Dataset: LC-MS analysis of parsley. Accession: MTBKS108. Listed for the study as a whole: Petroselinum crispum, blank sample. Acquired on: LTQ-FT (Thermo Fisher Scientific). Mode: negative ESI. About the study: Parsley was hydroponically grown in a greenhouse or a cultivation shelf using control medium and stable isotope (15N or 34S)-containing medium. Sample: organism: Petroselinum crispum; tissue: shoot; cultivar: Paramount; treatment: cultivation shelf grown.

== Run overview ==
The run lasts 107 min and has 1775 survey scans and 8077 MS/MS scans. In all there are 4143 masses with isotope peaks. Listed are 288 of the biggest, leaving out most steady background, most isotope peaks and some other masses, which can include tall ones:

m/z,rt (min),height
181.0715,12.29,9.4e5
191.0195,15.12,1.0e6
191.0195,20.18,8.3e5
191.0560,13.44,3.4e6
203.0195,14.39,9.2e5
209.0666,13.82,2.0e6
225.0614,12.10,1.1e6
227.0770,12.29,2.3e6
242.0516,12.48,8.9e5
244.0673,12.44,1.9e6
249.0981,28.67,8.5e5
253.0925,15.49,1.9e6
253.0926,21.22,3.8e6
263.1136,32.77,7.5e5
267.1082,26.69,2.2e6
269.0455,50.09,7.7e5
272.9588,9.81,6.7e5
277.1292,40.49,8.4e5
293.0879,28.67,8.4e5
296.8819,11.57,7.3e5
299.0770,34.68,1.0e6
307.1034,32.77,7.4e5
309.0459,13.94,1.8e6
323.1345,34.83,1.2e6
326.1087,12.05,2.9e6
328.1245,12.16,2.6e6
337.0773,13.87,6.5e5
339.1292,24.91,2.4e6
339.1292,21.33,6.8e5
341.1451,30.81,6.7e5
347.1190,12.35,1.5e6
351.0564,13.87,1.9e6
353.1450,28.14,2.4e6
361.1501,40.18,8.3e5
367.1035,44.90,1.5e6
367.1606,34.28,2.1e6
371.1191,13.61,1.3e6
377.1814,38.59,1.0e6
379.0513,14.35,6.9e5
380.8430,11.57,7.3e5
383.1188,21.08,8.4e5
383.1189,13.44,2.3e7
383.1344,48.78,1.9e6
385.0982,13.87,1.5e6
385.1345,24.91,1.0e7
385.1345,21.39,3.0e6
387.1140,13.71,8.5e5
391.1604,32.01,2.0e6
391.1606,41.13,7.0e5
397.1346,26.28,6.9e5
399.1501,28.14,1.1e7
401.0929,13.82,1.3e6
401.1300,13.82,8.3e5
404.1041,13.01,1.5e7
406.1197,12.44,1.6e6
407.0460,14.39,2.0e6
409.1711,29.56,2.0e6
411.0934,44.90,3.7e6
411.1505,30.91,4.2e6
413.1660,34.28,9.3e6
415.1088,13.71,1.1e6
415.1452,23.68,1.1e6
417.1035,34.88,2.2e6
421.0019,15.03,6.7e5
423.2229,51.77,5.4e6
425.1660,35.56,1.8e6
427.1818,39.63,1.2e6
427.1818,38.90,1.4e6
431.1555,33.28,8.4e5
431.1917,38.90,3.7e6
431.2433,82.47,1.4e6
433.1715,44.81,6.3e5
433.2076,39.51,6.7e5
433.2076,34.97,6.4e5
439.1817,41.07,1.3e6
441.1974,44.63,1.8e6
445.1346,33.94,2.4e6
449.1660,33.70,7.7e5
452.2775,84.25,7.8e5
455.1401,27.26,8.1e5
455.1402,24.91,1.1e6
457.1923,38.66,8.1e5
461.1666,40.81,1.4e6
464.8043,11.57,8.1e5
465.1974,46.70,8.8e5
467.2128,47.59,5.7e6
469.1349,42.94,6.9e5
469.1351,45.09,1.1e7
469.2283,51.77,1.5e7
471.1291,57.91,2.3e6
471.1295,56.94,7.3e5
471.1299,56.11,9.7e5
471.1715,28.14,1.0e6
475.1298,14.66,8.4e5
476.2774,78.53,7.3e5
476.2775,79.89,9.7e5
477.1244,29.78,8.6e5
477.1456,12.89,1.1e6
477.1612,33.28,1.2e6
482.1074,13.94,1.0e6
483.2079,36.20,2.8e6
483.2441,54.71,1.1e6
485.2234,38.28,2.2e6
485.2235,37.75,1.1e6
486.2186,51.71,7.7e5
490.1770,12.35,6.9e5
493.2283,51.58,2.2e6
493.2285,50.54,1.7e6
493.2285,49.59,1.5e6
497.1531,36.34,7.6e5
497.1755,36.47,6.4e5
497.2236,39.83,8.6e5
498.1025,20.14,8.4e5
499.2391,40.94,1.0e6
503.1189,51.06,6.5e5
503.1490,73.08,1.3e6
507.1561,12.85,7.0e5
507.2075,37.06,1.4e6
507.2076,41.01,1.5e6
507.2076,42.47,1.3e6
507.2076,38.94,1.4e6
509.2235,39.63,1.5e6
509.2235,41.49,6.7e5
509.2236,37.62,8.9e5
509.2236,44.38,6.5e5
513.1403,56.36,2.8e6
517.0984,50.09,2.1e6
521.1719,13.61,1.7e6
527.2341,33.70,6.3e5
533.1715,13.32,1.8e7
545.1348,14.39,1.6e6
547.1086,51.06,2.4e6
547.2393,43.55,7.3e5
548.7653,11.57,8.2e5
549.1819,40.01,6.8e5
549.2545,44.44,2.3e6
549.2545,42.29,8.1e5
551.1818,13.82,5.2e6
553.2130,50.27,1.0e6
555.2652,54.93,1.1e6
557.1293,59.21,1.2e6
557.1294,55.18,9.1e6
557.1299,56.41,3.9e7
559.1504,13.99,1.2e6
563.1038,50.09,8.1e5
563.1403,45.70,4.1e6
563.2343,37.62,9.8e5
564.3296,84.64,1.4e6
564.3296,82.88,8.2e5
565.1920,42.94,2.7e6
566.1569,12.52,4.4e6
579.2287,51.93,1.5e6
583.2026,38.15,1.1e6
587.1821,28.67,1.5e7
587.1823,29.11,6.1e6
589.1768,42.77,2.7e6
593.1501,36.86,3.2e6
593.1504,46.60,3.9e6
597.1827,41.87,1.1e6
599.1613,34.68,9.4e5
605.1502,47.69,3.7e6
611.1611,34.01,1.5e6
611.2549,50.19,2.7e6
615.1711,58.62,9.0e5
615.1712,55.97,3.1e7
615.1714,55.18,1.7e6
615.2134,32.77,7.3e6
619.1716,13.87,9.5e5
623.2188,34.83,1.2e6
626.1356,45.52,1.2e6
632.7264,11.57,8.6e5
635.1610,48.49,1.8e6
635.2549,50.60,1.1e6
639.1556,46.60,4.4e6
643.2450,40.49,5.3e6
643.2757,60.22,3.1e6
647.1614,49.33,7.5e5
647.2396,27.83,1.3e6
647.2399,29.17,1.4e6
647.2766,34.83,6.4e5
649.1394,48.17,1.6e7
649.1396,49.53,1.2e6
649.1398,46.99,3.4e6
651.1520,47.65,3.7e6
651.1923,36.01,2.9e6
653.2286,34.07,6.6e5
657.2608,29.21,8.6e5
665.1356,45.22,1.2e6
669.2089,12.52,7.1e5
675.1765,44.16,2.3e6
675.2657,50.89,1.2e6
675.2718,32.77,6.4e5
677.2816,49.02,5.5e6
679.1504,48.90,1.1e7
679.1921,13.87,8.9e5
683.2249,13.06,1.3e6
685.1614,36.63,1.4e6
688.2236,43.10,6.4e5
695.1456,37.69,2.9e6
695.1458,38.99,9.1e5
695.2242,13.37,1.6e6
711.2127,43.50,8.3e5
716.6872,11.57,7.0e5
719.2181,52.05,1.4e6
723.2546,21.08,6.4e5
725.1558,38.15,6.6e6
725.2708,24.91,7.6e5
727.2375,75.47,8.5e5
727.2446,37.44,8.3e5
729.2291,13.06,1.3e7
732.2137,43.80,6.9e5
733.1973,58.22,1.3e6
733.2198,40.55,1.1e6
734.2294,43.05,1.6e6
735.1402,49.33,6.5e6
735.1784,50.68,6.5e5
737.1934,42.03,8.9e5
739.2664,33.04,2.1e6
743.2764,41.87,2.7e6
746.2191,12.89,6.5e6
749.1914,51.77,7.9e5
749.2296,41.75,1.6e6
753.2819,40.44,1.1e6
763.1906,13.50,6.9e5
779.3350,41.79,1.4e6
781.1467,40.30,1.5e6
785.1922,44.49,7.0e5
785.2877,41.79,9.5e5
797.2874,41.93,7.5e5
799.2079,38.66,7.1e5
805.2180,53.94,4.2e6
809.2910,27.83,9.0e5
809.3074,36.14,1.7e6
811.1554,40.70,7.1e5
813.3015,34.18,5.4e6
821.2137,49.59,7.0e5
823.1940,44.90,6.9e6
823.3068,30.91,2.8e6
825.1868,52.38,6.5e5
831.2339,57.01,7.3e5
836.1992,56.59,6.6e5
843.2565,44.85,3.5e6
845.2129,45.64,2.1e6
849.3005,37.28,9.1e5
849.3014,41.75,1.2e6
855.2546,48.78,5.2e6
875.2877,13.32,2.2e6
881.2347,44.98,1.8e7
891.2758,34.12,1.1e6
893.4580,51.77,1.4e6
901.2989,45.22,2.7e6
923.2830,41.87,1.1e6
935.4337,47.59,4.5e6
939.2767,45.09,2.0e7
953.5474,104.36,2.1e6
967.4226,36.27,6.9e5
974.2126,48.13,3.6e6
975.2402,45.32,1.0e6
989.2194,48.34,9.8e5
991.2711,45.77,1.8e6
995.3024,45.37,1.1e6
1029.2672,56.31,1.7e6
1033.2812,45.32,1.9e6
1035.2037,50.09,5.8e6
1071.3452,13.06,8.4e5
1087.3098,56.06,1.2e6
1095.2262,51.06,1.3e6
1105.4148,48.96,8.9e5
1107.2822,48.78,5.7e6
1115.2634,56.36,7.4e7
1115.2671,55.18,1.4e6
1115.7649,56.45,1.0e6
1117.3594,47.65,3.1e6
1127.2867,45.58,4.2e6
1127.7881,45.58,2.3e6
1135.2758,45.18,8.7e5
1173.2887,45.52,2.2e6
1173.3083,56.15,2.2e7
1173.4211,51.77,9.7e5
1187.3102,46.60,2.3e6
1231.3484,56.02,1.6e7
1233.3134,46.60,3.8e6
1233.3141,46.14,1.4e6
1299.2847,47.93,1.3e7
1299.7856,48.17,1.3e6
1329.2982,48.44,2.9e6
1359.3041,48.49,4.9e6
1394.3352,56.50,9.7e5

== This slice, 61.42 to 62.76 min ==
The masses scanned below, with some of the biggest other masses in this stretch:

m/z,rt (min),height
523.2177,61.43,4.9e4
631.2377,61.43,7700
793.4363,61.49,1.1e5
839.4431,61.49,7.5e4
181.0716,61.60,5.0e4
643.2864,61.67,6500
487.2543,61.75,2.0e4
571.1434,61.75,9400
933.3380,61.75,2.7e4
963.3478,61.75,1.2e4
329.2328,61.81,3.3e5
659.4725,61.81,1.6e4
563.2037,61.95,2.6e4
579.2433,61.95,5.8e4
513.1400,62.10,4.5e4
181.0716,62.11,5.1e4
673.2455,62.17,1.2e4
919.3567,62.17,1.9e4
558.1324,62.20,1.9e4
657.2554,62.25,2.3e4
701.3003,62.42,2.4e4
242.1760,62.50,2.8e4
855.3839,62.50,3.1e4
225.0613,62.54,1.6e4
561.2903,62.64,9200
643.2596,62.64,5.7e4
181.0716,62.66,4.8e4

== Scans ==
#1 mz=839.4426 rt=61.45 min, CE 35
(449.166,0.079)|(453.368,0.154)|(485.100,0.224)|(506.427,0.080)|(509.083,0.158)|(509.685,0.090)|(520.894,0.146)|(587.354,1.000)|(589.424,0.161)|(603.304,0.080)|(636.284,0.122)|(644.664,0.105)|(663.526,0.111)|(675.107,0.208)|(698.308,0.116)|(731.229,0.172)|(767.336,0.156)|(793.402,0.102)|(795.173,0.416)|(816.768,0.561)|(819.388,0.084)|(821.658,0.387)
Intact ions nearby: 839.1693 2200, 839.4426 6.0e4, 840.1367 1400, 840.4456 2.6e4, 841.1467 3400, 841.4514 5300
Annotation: Ion formula probably C43H67O16-. A better scan would help confirm this. Some main peaks are unassigned, so the spectrum may be mixed.

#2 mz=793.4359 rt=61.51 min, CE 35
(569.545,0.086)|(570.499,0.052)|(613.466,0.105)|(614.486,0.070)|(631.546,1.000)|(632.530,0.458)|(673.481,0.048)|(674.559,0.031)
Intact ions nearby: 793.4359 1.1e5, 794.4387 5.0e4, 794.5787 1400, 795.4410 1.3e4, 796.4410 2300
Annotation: Ion formula probably C42H65O14-. This ion alone may not settle the call. Some main peaks are unassigned, so the spectrum may be mixed.

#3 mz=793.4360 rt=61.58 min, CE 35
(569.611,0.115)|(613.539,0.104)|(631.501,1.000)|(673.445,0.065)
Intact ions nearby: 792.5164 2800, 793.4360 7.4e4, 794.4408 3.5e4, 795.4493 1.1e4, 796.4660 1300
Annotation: Ion formula C42H65O14-; adduct and structure open. A better scan would help confirm this. Some main peaks are unassigned, so the spectrum may be mixed.

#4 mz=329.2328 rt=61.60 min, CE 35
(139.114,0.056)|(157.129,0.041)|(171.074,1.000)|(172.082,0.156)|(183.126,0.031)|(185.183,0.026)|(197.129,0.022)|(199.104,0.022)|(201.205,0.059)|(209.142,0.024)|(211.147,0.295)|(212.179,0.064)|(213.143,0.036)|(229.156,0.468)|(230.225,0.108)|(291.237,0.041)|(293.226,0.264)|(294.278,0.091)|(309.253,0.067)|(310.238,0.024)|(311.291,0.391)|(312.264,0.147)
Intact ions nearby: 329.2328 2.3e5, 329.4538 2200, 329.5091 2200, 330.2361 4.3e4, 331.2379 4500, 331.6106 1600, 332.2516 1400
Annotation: Ion formula probably C18H33O5-. Some main peaks are unassigned, so the spectrum may be mixed.

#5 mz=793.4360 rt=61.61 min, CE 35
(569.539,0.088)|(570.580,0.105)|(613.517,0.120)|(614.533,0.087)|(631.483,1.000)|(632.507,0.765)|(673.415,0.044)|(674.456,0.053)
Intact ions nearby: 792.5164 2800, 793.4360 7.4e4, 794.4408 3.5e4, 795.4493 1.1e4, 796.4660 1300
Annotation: Ion formula C42H65O14-; adduct and structure open. A better scan would help confirm this. Some main peaks are unassigned, so the spectrum may be mixed.

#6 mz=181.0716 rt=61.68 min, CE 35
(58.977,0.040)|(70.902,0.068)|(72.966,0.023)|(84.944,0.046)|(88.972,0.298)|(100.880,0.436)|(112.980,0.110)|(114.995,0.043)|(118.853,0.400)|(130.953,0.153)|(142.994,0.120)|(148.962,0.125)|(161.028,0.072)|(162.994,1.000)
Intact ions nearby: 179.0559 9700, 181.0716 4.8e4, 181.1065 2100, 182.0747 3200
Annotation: Ion formula C6H13O6-; adduct and structure open. A better scan would help confirm this. Some main peaks are unassigned, so the spectrum may be mixed.

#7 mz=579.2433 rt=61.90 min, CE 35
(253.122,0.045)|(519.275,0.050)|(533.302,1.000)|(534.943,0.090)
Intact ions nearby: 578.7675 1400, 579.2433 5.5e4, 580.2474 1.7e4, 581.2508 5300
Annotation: Ion formula probably C29H39O12-. A better scan would help confirm this. Some main peaks are unassigned, so the spectrum may be mixed.

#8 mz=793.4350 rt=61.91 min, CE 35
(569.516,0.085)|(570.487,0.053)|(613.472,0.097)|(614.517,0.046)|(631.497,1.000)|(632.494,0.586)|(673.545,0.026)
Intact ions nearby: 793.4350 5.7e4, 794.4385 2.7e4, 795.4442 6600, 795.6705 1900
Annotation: Ion formula C42H65O14-; adduct and structure open. A better scan would help confirm this. Some main peaks are unassigned, so the spectrum may be mixed.

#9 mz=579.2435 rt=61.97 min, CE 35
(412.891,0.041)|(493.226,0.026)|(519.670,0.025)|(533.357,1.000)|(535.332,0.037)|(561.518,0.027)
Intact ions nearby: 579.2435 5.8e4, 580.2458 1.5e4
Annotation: Ion formula probably C29H39O12-. A better scan would help confirm this. Some main peaks are unassigned, so the spectrum may be mixed.

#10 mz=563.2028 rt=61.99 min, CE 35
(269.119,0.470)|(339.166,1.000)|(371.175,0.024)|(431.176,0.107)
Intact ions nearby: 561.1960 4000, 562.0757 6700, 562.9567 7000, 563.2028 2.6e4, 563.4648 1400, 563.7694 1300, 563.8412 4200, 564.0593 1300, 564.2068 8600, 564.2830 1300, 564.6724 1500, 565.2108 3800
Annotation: Ranked ion formulas (unconfirmed): C30H31N2O9-, score 0.42. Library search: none.

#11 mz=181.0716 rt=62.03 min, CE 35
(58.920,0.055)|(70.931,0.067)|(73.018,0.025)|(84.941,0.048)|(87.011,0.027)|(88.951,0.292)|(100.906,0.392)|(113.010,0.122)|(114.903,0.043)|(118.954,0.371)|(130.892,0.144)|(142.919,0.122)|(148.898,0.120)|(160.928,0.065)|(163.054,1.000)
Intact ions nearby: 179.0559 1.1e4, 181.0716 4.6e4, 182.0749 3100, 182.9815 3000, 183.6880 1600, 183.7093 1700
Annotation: Ion formula probably C6H13O6-. Some main peaks are unassigned, so the spectrum may be mixed.

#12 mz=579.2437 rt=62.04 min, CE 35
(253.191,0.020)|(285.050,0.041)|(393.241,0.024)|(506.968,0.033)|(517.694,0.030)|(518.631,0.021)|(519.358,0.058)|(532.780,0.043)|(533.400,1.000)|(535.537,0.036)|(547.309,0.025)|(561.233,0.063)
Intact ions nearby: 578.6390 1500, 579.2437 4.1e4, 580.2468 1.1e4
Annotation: Ion formula probably C29H39O12-. A better scan would help confirm this. Some main peaks are unassigned, so the spectrum may be mixed.

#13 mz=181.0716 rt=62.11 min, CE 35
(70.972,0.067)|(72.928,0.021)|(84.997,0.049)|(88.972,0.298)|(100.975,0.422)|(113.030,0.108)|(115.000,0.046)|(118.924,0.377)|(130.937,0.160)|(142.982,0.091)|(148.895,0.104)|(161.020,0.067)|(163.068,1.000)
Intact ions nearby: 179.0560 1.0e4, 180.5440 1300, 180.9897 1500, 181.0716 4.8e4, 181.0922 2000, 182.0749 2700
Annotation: Ion formula probably C6H13O6-. Some main peaks are unassigned, so the spectrum may be mixed.

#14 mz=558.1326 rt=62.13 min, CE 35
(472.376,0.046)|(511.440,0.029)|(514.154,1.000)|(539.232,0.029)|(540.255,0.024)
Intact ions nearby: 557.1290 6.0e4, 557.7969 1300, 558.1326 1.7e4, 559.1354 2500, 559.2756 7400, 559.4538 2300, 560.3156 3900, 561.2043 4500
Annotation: Ranked ion formulas (unconfirmed): C18H29N3O15P-, score 0.38. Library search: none.

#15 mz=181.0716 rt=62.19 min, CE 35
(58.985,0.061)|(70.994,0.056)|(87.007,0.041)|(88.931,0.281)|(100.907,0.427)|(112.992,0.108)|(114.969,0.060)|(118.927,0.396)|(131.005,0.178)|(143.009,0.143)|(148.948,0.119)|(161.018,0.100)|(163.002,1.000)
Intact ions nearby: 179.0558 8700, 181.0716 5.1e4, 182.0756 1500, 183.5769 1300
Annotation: Ion formula probably C6H13O6-. Some main peaks are unassigned, so the spectrum may be mixed.

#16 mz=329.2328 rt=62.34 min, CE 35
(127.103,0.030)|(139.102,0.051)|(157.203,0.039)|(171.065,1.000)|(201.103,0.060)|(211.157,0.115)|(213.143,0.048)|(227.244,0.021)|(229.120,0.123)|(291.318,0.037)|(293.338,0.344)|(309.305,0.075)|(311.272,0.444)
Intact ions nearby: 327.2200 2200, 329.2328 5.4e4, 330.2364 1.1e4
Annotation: Ion formula probably C18H33O5-. A better scan would help confirm this. Some main peaks are unassigned, so the spectrum may be mixed.

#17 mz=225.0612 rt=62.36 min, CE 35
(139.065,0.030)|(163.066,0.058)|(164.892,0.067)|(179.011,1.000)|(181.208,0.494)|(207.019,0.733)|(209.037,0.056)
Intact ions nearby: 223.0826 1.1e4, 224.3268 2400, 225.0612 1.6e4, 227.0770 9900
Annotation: Ion formula C7H13O8-; adduct and structure open. A better scan would help confirm this. Some main peaks are unassigned, so the spectrum may be mixed.

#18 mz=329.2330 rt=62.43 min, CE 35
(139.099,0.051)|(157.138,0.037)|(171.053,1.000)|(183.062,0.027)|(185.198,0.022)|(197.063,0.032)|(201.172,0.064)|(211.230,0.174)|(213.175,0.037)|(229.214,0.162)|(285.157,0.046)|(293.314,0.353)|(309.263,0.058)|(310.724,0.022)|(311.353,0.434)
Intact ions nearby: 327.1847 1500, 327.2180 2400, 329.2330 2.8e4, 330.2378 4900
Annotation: Ion formula probably C18H33O5-. Some main peaks are unassigned, so the spectrum may be mixed.

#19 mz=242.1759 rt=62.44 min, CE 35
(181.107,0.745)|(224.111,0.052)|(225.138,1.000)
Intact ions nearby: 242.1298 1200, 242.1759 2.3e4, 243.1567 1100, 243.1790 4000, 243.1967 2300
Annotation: Ion formula probably C13H24NO3-.

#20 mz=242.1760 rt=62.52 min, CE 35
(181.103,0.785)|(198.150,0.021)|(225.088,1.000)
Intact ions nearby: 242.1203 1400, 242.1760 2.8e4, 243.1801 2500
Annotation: Ion formula probably C13H24NO3-. A better scan would help confirm this. Some main peaks are unassigned, so the spectrum may be mixed.

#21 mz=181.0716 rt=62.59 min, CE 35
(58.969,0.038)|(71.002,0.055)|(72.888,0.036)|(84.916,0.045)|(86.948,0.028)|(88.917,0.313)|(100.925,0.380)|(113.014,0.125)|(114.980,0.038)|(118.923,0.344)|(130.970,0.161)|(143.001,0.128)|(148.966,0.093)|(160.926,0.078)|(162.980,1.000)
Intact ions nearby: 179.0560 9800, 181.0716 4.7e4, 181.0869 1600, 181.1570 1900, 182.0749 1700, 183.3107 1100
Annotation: Ion formula probably C6H13O6-. Some main peaks are unassigned, so the spectrum may be mixed.

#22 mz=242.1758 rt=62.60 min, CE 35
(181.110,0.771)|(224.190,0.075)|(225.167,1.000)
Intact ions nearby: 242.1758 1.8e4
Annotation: Ion formula probably C13H24NO3-. A better scan would help confirm this. Some main peaks are unassigned, so the spectrum may be mixed.

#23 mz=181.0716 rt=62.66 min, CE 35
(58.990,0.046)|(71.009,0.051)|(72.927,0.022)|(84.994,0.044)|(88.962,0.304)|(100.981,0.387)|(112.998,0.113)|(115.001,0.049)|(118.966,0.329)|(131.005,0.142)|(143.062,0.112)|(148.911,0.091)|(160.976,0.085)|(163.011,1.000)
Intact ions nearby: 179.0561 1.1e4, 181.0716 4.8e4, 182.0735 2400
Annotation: Ion formula probably C6H13O6-. Some main peaks are unassigned, so the spectrum may be mixed.

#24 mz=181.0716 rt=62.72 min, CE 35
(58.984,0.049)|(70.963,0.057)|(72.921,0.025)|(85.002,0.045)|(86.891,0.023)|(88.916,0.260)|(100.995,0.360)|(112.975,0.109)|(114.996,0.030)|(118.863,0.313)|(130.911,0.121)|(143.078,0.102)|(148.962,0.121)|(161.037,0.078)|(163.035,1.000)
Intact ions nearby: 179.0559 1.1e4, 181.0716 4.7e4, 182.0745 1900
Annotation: Ion formula probably C6H13O6-. Some main peaks are unassigned, so the spectrum may be mixed.

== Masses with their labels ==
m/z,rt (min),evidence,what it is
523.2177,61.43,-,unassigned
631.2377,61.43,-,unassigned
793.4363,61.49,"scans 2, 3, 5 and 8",tentatively C42H65O14- (the spectrum may be mixed)
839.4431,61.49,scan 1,tentatively C43H67O16- (the spectrum may be mixed)
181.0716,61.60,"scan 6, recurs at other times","probably C6H13O6- (the spectrum may be mixed) (perhaps background, or a peak's tail)"
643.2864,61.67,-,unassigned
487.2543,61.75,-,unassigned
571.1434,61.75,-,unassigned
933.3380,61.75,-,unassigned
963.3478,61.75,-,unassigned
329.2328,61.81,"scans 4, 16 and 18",tentatively C18H33O5- (the spectrum may be mixed)
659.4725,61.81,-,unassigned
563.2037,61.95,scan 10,unassigned
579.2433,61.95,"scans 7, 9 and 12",tentatively C29H39O12- (the spectrum may be mixed)
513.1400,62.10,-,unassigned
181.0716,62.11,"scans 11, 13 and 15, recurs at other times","tentatively C6H13O6- (the spectrum may be mixed) (perhaps background, or a peak's tail)"
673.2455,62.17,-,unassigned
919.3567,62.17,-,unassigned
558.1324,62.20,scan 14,unassigned
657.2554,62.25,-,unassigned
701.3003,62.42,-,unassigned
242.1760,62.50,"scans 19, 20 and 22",tentatively C13H24NO3-
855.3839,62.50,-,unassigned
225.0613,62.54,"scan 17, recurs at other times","probably C7H13O8- (the spectrum may be mixed) (perhaps background, or a peak's tail)"
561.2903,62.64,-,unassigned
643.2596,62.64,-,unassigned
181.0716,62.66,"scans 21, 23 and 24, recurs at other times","tentatively C6H13O6- (the spectrum may be mixed) (perhaps background, or a peak's tail)"